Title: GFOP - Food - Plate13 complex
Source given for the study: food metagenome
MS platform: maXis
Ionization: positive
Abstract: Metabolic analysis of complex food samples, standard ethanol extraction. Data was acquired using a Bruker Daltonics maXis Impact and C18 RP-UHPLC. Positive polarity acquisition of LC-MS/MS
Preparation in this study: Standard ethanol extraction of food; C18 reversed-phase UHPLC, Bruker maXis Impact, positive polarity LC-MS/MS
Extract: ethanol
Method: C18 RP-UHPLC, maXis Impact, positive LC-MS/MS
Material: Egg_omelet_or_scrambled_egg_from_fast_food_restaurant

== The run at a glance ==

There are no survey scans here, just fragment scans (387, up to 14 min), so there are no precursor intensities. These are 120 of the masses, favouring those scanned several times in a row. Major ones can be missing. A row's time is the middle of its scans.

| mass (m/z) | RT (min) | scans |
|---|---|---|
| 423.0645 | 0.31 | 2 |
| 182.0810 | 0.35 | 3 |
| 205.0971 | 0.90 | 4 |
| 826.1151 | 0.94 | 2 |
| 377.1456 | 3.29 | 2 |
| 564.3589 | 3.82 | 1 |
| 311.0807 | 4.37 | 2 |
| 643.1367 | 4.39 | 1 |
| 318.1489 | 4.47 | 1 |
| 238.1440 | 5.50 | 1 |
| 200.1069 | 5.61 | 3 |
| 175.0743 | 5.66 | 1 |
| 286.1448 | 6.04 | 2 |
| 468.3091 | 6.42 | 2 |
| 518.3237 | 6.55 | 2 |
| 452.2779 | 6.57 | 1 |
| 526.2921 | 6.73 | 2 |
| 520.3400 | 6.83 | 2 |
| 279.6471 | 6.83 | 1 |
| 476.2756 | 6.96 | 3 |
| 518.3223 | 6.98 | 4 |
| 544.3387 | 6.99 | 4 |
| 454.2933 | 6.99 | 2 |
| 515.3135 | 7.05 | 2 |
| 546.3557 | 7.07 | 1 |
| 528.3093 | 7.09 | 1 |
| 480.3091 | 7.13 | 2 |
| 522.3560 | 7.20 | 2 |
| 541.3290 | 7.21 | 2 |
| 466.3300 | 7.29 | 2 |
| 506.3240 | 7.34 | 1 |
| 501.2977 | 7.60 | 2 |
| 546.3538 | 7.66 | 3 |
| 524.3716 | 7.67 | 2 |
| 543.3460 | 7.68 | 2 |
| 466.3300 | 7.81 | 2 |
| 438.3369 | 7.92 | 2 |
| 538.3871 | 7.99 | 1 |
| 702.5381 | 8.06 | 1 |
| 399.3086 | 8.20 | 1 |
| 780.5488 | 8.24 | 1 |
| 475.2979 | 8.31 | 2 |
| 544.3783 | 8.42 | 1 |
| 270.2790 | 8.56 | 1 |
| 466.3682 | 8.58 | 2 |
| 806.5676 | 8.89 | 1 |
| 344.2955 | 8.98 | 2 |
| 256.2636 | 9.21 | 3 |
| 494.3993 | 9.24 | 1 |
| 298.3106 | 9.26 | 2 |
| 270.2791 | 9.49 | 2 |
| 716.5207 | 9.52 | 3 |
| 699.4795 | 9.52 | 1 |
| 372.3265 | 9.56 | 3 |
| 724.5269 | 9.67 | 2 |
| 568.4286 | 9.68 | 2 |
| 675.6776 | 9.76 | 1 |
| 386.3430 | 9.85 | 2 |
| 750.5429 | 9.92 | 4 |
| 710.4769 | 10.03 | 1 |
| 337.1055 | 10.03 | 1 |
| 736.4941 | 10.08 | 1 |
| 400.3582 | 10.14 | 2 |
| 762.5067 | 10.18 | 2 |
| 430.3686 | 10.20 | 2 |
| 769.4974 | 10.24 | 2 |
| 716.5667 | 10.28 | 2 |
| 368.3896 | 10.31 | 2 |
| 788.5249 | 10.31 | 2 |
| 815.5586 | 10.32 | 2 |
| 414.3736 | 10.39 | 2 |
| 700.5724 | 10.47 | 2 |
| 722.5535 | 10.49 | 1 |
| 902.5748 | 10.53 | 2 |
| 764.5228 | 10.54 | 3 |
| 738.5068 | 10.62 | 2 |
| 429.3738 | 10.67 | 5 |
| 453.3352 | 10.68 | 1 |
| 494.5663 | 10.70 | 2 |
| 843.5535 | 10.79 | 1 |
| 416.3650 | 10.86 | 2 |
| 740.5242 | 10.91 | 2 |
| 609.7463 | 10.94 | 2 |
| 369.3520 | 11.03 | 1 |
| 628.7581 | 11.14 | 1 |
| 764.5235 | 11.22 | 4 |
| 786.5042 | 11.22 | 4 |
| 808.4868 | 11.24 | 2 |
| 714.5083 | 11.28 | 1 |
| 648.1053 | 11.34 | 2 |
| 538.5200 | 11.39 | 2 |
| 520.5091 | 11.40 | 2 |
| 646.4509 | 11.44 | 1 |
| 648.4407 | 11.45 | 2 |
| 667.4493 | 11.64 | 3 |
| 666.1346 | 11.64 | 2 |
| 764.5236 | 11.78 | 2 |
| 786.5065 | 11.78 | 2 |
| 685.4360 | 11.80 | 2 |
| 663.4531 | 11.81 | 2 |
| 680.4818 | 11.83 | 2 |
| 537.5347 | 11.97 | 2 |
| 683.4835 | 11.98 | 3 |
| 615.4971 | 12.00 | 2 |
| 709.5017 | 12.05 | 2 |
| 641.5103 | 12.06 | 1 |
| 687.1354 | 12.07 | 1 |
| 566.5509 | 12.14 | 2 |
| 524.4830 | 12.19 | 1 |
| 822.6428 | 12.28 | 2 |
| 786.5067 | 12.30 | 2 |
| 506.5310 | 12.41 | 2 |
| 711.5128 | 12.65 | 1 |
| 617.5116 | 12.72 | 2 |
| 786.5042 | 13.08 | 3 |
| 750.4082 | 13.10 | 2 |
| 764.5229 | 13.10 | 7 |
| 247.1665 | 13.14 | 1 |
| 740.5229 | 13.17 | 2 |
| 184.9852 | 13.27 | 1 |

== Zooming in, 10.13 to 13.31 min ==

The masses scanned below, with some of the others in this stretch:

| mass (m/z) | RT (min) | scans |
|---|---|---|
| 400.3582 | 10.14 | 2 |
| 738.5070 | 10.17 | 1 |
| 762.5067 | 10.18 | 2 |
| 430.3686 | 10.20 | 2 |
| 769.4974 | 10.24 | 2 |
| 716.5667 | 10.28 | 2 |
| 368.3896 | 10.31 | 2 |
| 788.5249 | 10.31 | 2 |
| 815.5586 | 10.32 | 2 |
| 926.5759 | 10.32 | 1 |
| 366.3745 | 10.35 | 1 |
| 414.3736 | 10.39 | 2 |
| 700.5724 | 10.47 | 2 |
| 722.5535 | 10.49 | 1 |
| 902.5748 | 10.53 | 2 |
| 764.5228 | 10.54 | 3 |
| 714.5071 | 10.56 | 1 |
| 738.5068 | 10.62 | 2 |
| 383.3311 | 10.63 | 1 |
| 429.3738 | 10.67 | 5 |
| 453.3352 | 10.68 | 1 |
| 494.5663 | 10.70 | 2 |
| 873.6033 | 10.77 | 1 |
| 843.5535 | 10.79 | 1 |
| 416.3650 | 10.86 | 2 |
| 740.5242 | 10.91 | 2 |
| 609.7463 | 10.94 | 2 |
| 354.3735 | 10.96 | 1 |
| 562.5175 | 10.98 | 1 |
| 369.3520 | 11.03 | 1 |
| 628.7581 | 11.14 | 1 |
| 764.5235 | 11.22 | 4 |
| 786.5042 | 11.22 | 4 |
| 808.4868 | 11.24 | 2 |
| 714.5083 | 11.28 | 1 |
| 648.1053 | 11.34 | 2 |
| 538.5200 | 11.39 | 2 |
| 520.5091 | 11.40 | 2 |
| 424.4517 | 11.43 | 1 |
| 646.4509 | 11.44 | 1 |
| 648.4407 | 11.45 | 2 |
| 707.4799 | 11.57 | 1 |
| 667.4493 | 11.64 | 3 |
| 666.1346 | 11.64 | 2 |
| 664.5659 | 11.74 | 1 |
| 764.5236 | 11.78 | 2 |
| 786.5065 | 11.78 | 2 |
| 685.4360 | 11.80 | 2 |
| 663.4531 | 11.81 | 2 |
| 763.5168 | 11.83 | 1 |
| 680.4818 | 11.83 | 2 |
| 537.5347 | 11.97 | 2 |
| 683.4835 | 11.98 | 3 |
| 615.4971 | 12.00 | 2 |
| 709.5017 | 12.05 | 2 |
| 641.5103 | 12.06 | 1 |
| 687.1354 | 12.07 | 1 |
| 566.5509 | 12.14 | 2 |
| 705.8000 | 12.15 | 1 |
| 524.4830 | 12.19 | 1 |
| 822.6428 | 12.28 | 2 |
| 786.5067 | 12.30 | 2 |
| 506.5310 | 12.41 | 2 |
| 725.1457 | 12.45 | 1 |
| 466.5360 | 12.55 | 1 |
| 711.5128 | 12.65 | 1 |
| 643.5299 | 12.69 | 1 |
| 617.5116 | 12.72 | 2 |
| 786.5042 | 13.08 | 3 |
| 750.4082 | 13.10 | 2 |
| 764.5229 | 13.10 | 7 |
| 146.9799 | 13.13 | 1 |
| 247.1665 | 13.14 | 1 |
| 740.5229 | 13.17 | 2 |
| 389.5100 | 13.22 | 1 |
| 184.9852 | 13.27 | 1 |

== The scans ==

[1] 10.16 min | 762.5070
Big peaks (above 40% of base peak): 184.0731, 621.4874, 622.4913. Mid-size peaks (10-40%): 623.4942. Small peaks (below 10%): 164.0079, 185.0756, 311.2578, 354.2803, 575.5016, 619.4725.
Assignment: Ion formula C43H73NO8P+; adduct and structure open. Class: Glycerophospholipids.
Assigned peaks:
  621.4874 = C41H65O4+
  619.4725 = C41H63O4+
  575.5016 = C37H67O4+
  311.2578 = C19H35O3+
  184.0731 = C5H15NO4P+

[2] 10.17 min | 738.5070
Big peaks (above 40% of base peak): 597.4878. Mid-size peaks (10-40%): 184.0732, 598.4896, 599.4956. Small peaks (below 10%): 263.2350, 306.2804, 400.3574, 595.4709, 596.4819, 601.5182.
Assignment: Ion formula C41H73NO8P+; adduct and structure open. Class: Glycerophospholipids.
Assigned peaks:
  601.5182 = C39H69O4+
  597.4878 = C39H65O4+
  596.4819 = C35H67NO4P+
  400.3574 = C27H46NO+
  184.0732 = C5H15NO4P+

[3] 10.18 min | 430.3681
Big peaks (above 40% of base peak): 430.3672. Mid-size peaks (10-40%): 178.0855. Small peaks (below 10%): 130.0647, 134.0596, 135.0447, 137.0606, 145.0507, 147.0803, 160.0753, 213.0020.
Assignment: Low-mass fragments fit 145.0507 C7H5N4+, 130.0647 C9H8N+. Commonly read as 130.0647 (indole methylene), though other structures fit.

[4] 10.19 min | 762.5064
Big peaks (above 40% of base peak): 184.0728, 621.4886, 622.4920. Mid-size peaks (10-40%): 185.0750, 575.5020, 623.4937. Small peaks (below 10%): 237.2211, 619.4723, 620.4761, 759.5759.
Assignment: Ion formula C43H73NO8P+; adduct and structure open. Class: Glycerophospholipids.
Assigned peaks:
  621.4886 = C41H65O4+
  619.4723 = C41H63O4+
  575.5020 = C37H67O4+
  237.2211 = C16H29O+
  184.0728 = C5H15NO4P+

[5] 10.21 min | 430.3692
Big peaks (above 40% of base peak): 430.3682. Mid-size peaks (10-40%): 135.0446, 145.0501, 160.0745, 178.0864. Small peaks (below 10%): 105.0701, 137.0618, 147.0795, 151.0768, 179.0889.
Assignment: Low-mass fragments fit 105.0701 C8H9+.

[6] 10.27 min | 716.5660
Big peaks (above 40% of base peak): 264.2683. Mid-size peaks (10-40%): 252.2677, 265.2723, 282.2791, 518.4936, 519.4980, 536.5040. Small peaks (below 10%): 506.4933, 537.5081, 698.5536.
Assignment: Likely formula C40H77NO9 ([M+H]+, ion C40H78NO9+). Class: Sphingolipids.
Assigned peaks:
  698.5536 = C40H76NO8+ loss of H2O
  536.5040 = C34H66NO3+
  518.4936 = C34H64NO2+
  506.4933 = C33H64NO2+
  282.2791 = C18H36NO+
  264.2683 = C18H34N+
  252.2677 = C17H34N+

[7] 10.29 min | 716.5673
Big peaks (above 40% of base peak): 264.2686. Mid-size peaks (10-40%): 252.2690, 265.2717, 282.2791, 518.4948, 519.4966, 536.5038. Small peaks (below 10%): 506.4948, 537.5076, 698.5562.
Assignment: Likely formula C40H77NO9 ([M+H]+, ion C40H78NO9+). Class: Sphingolipids.
Assigned peaks:
  698.5562 = C40H76NO8+ loss of H2O
  536.5038 = C34H66NO3+
  282.2791 = C18H36NO+
  264.2686 = C18H34N+
  252.2690 = C17H34N+

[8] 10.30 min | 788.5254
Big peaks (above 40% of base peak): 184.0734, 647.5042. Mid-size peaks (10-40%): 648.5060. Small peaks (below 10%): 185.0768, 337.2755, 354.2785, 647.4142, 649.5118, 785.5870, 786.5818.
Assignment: Ion formula C45H75NO8P+; adduct and structure open. Class: Glycerophospholipids.
Assigned peaks:
  647.5042 = C43H67O4+
  184.0734 = C5H15NO4P+

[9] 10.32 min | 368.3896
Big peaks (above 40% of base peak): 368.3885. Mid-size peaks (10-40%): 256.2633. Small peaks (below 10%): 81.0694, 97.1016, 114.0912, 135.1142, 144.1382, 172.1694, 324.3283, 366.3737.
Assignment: Likely formula C24H49NO ([M+H]+, ion C24H50NO+). A better scan would help confirm this.
Assigned peaks:
  368.3885 = precursor
  256.2633 = C16H34NO+
  172.1694 = C10H22NO+
  144.1382 = C8H18NO+
  114.0912 = C6H12NO+
  97.1016 = C7H13+
  81.0694 = C6H9+

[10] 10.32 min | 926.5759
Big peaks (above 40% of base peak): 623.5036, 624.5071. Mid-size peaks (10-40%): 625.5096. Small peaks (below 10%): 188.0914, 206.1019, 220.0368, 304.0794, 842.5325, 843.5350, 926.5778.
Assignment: Ion formula C49H85NO13P+; adduct and structure open. Class: Glycerophospholipids.
Assigned peaks:
  926.5778 = precursor
  843.5350 = C45H80O12P+ loss of C4H5NO
  842.5325 = C48H77NO9P+
  623.5036 = C41H67O4+
  304.0794 = C8H19NO9P+
  220.0368 = C7H11NO5P+
  188.0914 = C8H14NO4+

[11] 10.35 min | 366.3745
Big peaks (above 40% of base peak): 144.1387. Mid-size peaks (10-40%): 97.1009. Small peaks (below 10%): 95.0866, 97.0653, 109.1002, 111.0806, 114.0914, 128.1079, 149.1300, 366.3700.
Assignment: Ion formula C24H48NO+; adduct and structure open.
Assigned peaks:
  366.3700 = precursor
  144.1387 = C8H18NO+
  114.0914 = C6H12NO+
  111.0806 = C7H11O+
  109.1002 = C8H13+
  97.1009 = C7H13+
  97.0653 = C6H9O+

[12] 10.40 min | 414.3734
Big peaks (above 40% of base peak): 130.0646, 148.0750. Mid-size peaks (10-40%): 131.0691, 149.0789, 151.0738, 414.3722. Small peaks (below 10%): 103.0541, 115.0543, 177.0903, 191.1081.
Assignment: Likely formula C28H47NO ([M+H]+, ion C28H48NO+).
Assigned peaks:
  414.3722 = precursor
  148.0750 = C9H10NO+
  130.0646 = C9H8N+
  115.0543 = C9H7+
  103.0541 = C8H7+
Possible structures for C28H47NO [M+H]+ (probability):
  CCCCCCCCCCCCCCCCCCCNC(=O)C=Cc1ccccc1 (in silico): 0.14
  something else: 0.86

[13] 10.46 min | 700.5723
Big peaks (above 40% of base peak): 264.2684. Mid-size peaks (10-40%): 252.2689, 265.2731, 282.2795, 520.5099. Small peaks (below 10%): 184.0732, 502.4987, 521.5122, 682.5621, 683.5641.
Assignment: [M+H]+ of HexCer 18:1;O2/16:0, C40H77NO8 (rule-based lipid annotation).
Assigned peaks:
  682.5621 = C40H76NO7+ loss of H2O
  520.5099 = C34H66NO2+
  502.4987 = C34H64NO+
  282.2795 = C18H36NO+
  264.2684 = C18H34N+
  252.2689 = C17H34N+

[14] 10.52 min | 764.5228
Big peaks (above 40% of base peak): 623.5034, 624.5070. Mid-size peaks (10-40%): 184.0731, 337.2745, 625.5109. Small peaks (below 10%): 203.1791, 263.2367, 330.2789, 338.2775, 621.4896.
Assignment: Ion formula C43H75NO8P+; adduct and structure open. Class: Glycerophospholipids.
Assigned peaks:
  623.5034 = C41H67O4+
  337.2745 = C21H37O3+
  330.2789 = C22H36NO+
  263.2367 = C18H31O+
  203.1791 = C15H23+
  184.0731 = C5H15NO4P+

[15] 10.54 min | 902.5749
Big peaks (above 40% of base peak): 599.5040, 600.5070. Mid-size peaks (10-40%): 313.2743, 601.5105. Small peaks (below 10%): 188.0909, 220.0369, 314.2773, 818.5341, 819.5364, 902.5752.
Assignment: Ion formula C47H85NO13P+; adduct and structure open. Class: Glycerophospholipids.
Assigned peaks:
  902.5752 = precursor
  818.5341 = C46H77NO9P+
  599.5040 = C39H67O4+
  313.2743 = C19H37O3+
  220.0369 = C7H11NO5P+
  188.0909 = C8H14NO4+

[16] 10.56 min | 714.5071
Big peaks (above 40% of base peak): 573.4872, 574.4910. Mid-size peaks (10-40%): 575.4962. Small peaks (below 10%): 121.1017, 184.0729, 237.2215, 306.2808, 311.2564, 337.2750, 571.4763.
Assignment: phosphatidylethanolamine; PE 34:3; C39H72NO8P; [M+H]+.
Assigned peaks:
  573.4872 = C37H65O4+
  237.2215 = C16H29O+

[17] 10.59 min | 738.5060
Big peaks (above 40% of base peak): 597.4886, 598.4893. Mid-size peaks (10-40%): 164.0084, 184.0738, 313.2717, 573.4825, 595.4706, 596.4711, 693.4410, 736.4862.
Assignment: Ion formula C41H73NO8P+; adduct and structure open.

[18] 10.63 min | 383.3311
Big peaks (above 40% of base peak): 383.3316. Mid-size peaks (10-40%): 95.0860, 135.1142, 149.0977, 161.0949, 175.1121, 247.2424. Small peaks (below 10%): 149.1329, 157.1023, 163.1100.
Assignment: Low-mass fragments fit 149.1329 C11H17+, 95.0860 C7H11+.

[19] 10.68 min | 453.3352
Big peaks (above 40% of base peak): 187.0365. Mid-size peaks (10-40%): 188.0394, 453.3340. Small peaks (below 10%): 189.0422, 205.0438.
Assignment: Tentative composition C28H46NaO3+.
Assigned peaks:
  453.3340 = precursor
  187.0365 = C9H8NaO3+
Possible structures for C28H46O3 [M+Na]+ (probability):
  Cc1c(O)cc2c(c1C=O)OC(C)(CCCC(C)CCCC(C)CCCC(C)C)CC2: 0.11
  Cc1cc(O)c(C=O)c2c1OC(C)(CCCC(C)CCCC(C)CCCC(C)C)CC2: 0.10
  CC(=O)c1c(O)ccc2c1OC(C)(CCCC(C)CCCC(C)CCCC(C)C)CC2: 0.06
  CC(=O)c1cc2c(cc1O)OC(C)(CCCC(C)CCCC(C)CCCC(C)C)CC2: 0.04
  something else: 0.69

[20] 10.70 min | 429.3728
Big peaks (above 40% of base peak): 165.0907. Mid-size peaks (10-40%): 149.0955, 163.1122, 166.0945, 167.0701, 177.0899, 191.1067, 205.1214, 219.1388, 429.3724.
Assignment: Likely formula C29H48O2 ([M+H]+, ion C29H49O2+). Class: Prenol lipids.
Assigned peaks:
  429.3724 = precursor
  205.1214 = C13H17O2+
  191.1067 = C12H15O2+
  177.0899 = C11H13O2+
  165.0907 = C10H13O2+
  163.1122 = C11H15O+
  149.0955 = C10H13O+

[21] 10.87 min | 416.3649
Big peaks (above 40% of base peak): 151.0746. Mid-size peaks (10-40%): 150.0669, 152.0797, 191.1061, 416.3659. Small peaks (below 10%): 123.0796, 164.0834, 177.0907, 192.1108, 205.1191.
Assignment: Ranked ion formulas (unconfirmed): C24H51NO2P+, score 0.11.

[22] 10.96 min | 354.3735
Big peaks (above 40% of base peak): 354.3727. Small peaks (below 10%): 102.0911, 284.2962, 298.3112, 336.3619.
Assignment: Likely formula C23H47NO ([M+H]+, ion C23H48NO+).
Assigned peaks:
  354.3727 = precursor
  336.3619 = C23H46N+ loss of H2O
  298.3112 = C19H40NO+ loss of C4H8
  102.0911 = C5H12NO+

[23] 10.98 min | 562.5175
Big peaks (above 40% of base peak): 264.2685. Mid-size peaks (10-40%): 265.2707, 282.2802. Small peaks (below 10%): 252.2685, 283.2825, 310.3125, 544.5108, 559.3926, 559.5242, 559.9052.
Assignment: Level 3: Cer 18:1;O2/18:2 | C36H67NO3 | [M+H]+.
Assigned peaks:
  264.2685 = C18H34N+
  252.2685 = C17H34N+

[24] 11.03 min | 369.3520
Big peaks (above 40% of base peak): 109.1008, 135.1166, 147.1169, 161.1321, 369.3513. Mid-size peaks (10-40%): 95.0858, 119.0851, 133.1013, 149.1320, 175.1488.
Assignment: Ion formula C27H45+; adduct and structure open. Class: Steroids and steroid derivatives.
Assigned peaks:
  369.3513 = precursor
  161.1321 = C12H17+
  149.1320 = C11H17+
  147.1169 = C11H15+
  135.1166 = C10H15+
  133.1013 = C10H13+
  119.0851 = C9H11+
  109.1008 = C8H13+
  95.0858 = C7H11+

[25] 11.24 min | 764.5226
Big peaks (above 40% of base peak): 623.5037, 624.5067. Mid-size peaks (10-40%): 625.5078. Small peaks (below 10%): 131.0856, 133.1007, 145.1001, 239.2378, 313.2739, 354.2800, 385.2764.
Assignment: PE 38:6, C43H74NO8P, [M+H]+; phosphatidylethanolamine by its class-specific fragments.
Assigned peaks:
  623.5037 = C41H67O4+
  313.2739 = C19H37O3+

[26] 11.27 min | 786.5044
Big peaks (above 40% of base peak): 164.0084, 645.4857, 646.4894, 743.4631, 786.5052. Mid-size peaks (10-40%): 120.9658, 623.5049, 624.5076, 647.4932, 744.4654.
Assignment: Appears at about the same time as scan 25, and together they fit one molecule, C43H74NO8P, as [M+H]+ there and [M+Na]+ here. That would make the ion C43H74NNaO8P+.
Assigned peaks:
  786.5052 = precursor
  743.4631 = C41H69NaO8P+ loss of C2H5N
  623.5049 = C41H67O4+
  164.0084 = C2H8NNaO4P+

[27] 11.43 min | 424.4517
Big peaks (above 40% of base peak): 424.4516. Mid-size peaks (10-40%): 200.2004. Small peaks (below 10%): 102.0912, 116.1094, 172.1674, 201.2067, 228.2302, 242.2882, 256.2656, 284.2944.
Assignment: Tentatively N-hexadecyldodecanamide, CCCCCCCCCCCCCCCCNC(=O)CCCCCCCCCCC or a related isomer (C28H57NO, [M+H]+). A better scan would help confirm this.
Assigned peaks:
  424.4516 = precursor
  284.2944 = C18H38NO+
  200.2004 = C12H26NO+
  102.0912 = C5H12NO+
Possible structures for C28H57NO [M+H]+ (probability):
  N-hexadecyldodecanamide, CCCCCCCCCCCCCCCCNC(=O)CCCCCCCCCCC: 0.35
  N-tetradecyltetradecanamide, CCCCCCCCCCCCCCNC(=O)CCCCCCCCCCCCC: 0.22
  N-dodecylhexadecanamide, CCCCCCCCCCCCCCCC(=O)NCCCCCCCCCCCC: 0.04
  something else: 0.39

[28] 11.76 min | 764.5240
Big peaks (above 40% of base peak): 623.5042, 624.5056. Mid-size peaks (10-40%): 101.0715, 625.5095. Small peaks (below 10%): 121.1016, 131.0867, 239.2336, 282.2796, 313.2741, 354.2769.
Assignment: Fragments are those of a phosphatidylethanolamine. Mass fits PE 38:6, C43H74NO8P, as [M+H]+.
Assigned peaks:
  623.5042 = C41H67O4+
  354.2769 = C17H41NO4P+
  313.2741 = C19H37O3+

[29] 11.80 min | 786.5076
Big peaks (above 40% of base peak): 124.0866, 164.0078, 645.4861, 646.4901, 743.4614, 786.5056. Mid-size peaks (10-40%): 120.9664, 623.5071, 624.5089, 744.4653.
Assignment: Appears at about the same time as scan 28, and the two masses fit one molecule, C43H74NO8P, as [M+H]+ there and [M+Na]+ here. A weak lead: PE 38:6, C43H74NO8P, [M+Na]+. A better scan would help confirm this.
Assigned peaks:
  786.5056 = precursor
  743.4614 = C41H69NaO8P+ loss of C2H5N
  164.0078 = C2H8NNaO4P+

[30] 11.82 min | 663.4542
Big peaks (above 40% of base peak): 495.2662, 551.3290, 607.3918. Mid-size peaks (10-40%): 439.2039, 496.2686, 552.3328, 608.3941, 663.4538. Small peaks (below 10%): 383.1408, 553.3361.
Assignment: Neutral formula C42H63O4P ([M+H]+); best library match Tris(2,4-di-tert-butylphenyl)phosphate, SMILES CC(C)(C)c1ccc(OP(=O)(Oc2ccc(C(C)(C)C)cc2C(C)(C)C)Oc2ccc(C(C)(C)C)cc2C(C)(C)C)c(C(C)(C)C)c1. Compound class: Organic acids and derivatives / Organic phosphoric acids and derivatives.
Assigned peaks:
  663.4538 = precursor
  607.3918 = C38H56O4P+ loss of C4H8
  551.3290 = C34H48O4P+
  495.2662 = C30H40O4P+
  439.2039 = C26H32O4P+
  383.1408 = C22H24O4P+

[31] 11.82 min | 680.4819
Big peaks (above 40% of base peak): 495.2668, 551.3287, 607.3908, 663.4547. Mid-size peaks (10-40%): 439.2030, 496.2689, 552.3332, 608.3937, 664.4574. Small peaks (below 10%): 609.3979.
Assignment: Elutes with scan 30, and together they fit one molecule, C42H63O4P, as [M+H]+ there and [M+NH4]+ here. Likely Tris(2,4-di-tert-butylphenyl)phosphate, CC(C)(C)c1ccc(OP(=O)(Oc2ccc(C(C)(C)C)cc2C(C)(C)C)Oc2ccc(C(C)(C)C)cc2C(C)(C)C)c(C(C)(C)C)c1 (C42H63O4P, [M+NH4]+). Class: Organic phosphoric acids and derivatives.
Assigned peaks:
  663.4547 = C42H64O4P+ loss of NH3
  607.3908 = C38H56O4P+ loss of C4H11N
  551.3287 = C34H48O4P+
  495.2668 = C30H40O4P+
  439.2030 = C26H32O4P+
Possible structures for C42H63O4P [M+NH4]+ (probability):
  Tris(2,4-di-tert-butylphenyl)phosphate, CC(C)(C)c1ccc(OP(=O)(Oc2ccc(C(C)(C)C)cc2C(C)(C)C)Oc2ccc(C(C)(C)C)cc2C(C)(C)C)c(C(C)(C)C)c1: 0.80
  something else: 0.20

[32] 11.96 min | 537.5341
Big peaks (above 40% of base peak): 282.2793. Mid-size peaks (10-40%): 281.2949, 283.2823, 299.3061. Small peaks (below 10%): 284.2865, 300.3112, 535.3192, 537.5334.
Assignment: Tentatively N-[2-(hexadecanoylamino)ethyl]hexadecanamide, CCCCCCCCCCCCCCCC(=O)NCCNC(=O)CCCCCCCCCCCCCCC or a related isomer (C34H68N2O2, [M+H]+). Class: Fatty Acyls.
Assigned peaks:
  537.5334 = precursor
  299.3061 = C18H39N2O+
  282.2793 = C18H36NO+
  281.2949 = C18H37N2+

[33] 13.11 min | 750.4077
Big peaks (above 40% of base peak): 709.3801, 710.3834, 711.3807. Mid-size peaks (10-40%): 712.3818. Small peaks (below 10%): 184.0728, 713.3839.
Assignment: Ranked ion formulas (unconfirmed): C39H60NO13+, score 0.14.

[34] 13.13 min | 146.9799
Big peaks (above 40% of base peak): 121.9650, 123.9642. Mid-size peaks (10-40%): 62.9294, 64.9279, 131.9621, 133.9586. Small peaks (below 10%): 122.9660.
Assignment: Reads as inorganic or metal-containing ion.

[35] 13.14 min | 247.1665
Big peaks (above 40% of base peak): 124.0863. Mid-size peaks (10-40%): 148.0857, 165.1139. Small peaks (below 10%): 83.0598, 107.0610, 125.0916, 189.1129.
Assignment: Tentative composition C12H19N6+.
Assigned peaks:
  165.1139 = C8H13N4+ loss of C4H6N2
  148.0857 = C8H10N3+ loss of C4H9N3
  124.0863 = C6H10N3+
  107.0610 = C6H7N2+

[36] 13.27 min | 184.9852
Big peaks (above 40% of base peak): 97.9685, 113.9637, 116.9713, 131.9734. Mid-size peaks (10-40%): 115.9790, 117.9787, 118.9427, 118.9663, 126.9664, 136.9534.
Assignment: Reads as inorganic or metal-containing ion.

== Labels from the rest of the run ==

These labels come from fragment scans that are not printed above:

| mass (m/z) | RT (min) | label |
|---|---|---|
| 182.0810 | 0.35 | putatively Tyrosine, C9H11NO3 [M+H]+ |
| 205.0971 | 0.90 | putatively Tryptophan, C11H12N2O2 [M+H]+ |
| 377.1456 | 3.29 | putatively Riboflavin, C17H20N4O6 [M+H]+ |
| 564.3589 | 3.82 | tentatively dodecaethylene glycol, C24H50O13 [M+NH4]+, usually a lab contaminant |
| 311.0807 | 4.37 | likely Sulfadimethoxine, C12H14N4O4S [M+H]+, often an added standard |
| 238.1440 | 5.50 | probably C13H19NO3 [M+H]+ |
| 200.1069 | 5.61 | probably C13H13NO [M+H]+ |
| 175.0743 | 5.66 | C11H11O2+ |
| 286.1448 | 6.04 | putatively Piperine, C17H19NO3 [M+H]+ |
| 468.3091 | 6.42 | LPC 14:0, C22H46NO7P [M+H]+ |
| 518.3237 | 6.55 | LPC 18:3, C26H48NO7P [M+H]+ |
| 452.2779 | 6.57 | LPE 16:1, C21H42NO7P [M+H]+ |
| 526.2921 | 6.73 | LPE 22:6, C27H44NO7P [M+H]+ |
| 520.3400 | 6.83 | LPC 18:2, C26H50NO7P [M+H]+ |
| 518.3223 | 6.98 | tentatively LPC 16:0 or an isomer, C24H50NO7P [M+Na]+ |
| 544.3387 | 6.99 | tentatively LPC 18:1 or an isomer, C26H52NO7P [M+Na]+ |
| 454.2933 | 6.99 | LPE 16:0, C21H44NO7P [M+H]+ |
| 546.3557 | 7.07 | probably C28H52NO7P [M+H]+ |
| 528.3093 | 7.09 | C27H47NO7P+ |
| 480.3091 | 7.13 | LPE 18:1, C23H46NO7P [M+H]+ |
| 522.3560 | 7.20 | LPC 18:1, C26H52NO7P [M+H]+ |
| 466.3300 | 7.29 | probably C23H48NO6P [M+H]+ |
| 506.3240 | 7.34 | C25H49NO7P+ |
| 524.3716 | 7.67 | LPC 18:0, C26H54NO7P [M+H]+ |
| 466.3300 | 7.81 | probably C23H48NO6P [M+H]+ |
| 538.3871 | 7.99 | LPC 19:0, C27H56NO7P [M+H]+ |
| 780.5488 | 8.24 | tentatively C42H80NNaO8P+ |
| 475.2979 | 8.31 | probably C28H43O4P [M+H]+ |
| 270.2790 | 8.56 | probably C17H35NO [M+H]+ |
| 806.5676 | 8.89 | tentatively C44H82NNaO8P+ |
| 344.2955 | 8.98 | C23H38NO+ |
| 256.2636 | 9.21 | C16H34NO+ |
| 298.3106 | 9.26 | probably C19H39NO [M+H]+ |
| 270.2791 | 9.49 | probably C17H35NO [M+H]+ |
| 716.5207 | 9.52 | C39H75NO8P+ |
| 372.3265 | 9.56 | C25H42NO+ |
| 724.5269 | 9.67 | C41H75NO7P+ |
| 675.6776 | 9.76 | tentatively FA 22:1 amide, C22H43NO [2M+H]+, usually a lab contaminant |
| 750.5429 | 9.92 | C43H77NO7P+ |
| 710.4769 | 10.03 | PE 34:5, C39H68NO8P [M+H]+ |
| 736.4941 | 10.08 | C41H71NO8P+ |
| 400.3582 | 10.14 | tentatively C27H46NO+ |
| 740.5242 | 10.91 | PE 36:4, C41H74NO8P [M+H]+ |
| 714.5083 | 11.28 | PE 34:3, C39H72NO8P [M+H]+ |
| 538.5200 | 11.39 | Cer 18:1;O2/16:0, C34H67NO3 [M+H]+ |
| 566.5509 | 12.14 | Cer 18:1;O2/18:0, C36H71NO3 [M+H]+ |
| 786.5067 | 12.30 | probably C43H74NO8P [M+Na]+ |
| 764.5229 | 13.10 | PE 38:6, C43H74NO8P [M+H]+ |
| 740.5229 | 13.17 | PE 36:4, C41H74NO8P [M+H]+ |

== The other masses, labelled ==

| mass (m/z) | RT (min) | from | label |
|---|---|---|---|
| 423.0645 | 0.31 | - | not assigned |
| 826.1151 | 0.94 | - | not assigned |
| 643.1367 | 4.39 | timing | probably [2M+Na]+ of the molecule that gives 311.0807 (likely Sulfadimethoxine), often an added standard |
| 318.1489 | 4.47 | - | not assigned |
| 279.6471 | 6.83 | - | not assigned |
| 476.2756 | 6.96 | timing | probably [M+Na]+ of the molecule that gives 454.2933 (LPE 16:0) |
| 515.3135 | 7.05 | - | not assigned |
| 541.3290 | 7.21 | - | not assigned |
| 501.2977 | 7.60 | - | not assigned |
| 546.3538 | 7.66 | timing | probably [M+Na]+ of the molecule that gives 524.3716 (LPC 18:0) |
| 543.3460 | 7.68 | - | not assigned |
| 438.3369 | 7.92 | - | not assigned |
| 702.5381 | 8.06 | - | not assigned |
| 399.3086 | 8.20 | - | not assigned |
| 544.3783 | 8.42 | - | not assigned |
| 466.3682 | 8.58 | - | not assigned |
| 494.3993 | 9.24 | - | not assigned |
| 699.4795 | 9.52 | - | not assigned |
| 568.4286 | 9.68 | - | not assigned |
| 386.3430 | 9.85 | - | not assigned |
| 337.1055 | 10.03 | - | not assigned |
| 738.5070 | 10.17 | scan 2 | C41H73NO8P+ |
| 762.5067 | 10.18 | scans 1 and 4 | C43H73NO8P+ |
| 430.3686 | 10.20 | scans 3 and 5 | not assigned |
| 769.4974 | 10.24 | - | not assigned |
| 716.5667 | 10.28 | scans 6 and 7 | probably C40H77NO9 [M+H]+ |
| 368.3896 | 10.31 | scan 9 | probably C24H49NO [M+H]+ |
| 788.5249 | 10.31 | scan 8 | C45H75NO8P+ |
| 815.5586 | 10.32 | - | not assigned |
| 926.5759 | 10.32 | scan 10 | C49H85NO13P+ |
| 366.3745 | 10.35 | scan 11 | C24H48NO+ |
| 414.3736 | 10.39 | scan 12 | probably C28H47NO [M+H]+ |
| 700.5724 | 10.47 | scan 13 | HexCer 18:1;O2/16:0, C40H77NO8 [M+H]+ |
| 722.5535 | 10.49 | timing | probably [M+Na]+ of the molecule that gives 700.5724 (HexCer 18:1;O2/16:0) |
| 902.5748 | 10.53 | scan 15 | C47H85NO13P+ |
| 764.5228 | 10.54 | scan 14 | C43H75NO8P+ |
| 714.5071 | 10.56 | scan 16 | PE 34:3, C39H72NO8P [M+H]+ |
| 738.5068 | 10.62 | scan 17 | probably C41H73NO8P+ |
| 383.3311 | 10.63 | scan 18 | not assigned |
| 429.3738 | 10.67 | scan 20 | probably C29H48O2 [M+H]+ |
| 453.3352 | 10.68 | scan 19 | tentatively C28H46NaO3+ |
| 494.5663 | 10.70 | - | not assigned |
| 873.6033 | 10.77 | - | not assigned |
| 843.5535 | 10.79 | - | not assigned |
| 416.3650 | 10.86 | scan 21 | not assigned |
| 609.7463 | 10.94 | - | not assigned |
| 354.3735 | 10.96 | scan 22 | probably C23H47NO [M+H]+ |
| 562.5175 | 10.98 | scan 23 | Cer 18:1;O2/18:2, C36H67NO3 [M+H]+ |
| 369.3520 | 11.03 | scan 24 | C27H45+ |
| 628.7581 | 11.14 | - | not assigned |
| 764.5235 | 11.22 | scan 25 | PE 38:6, C43H74NO8P [M+H]+ |
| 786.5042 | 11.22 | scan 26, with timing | probably [M+Na]+ of the molecule that gives 764.5235 (PE 38:6) |
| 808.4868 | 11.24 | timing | probably [M+2Na-H]+ of the molecule that gives 764.5235 (PE 38:6) |
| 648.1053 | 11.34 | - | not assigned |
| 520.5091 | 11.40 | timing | probably [M+H-H2O]+ of the molecule that gives 538.5200 (Cer 18:1;O2/16:0) |
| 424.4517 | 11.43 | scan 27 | tentatively N-hexadecyldodecanamide or an isomer, C28H57NO [M+H]+ |
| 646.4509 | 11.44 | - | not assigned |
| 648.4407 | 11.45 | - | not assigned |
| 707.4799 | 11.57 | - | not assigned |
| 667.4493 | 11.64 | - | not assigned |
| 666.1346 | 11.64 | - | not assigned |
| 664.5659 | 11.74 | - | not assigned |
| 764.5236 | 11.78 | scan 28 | PE 38:6, C43H74NO8P [M+H]+ |
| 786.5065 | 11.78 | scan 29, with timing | probably [M+Na]+ of the molecule that gives 764.5236 (PE 38:6) |
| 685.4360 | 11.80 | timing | probably [M+Na]+ of the molecule that gives 663.4531 (putatively Tris(2,4-di-tert-butylphenyl)phosphate), usually a lab contaminant |
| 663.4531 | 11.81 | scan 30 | putatively Tris(2,4-di-tert-butylphenyl)phosphate, C42H63O4P [M+H]+, usually a lab contaminant |
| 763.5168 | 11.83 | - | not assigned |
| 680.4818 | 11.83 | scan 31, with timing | probably [M+NH4]+ of the molecule that gives 663.4531 (putatively Tris(2,4-di-tert-butylphenyl)phosphate), usually a lab contaminant |
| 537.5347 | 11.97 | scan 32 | tentatively N-[2-(hexadecanoylamino)ethyl]hexadecanamide or an isomer, C34H68N2O2 [M+H]+, usually a lab contaminant |
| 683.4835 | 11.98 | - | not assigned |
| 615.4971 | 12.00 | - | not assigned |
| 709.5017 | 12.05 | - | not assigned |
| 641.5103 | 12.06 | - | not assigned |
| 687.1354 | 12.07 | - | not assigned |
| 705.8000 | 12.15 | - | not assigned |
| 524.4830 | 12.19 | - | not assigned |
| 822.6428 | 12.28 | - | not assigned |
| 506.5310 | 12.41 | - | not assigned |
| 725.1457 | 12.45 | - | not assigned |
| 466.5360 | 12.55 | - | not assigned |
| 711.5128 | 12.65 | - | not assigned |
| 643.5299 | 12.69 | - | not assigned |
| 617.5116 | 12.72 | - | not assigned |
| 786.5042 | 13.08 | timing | probably [M+Na]+ of the molecule that gives 764.5229 (PE 38:6) |
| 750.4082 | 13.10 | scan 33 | not assigned |
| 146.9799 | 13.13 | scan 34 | probably an inorganic or metal-containing ion |
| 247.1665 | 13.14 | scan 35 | tentatively C12H19N6+ |
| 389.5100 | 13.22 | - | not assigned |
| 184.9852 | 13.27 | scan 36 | probably an inorganic or metal-containing ion |

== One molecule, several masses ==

- At 4.37 min, 2 masses probably come from one molecule, likely Sulfadimethoxine (C12H14N4O4S), often an added standard: 311.0807 [M+H]+ and 643.1367 [2M+Na]+.
- At 6.99 min, 2 masses probably come from one molecule, LPE 16:0 (C21H44NO7P): 454.2933 [M+H]+ and 476.2756 [M+Na]+.
- At 7.67 min, 2 masses probably come from one molecule, LPC 18:0 (C26H54NO7P): 524.3716 [M+H]+ and 546.3538 [M+Na]+.
- At 10.47 min, 2 masses probably come from one molecule, HexCer 18:1;O2/16:0 (C40H77NO8): 700.5724 [M+H]+ and 722.5535 [M+Na]+.
- At 11.22 min, 3 masses probably come from one molecule, PE 38:6 (C43H74NO8P): 764.5235 [M+H]+, 786.5042 [M+Na]+ and 808.4868 [M+2Na-H]+.
- At 11.39 min, 2 masses probably come from one molecule, Cer 18:1;O2/16:0 (C34H67NO3): 538.5200 [M+H]+ and 520.5091 [M+H-H2O]+.
- At 11.78 min, 2 masses probably come from one molecule, PE 38:6 (C43H74NO8P): 764.5236 [M+H]+ and 786.5065 [M+Na]+.
- At 11.81 min, 3 masses probably come from one molecule, putatively Tris(2,4-di-tert-butylphenyl)phosphate (C42H63O4P), usually a lab contaminant: 663.4531 [M+H]+, 685.4360 [M+Na]+ and 680.4818 [M+NH4]+.
- At 13.10 min, 2 masses probably come from one molecule, PE 38:6 (C43H74NO8P): 764.5229 [M+H]+ and 786.5042 [M+Na]+.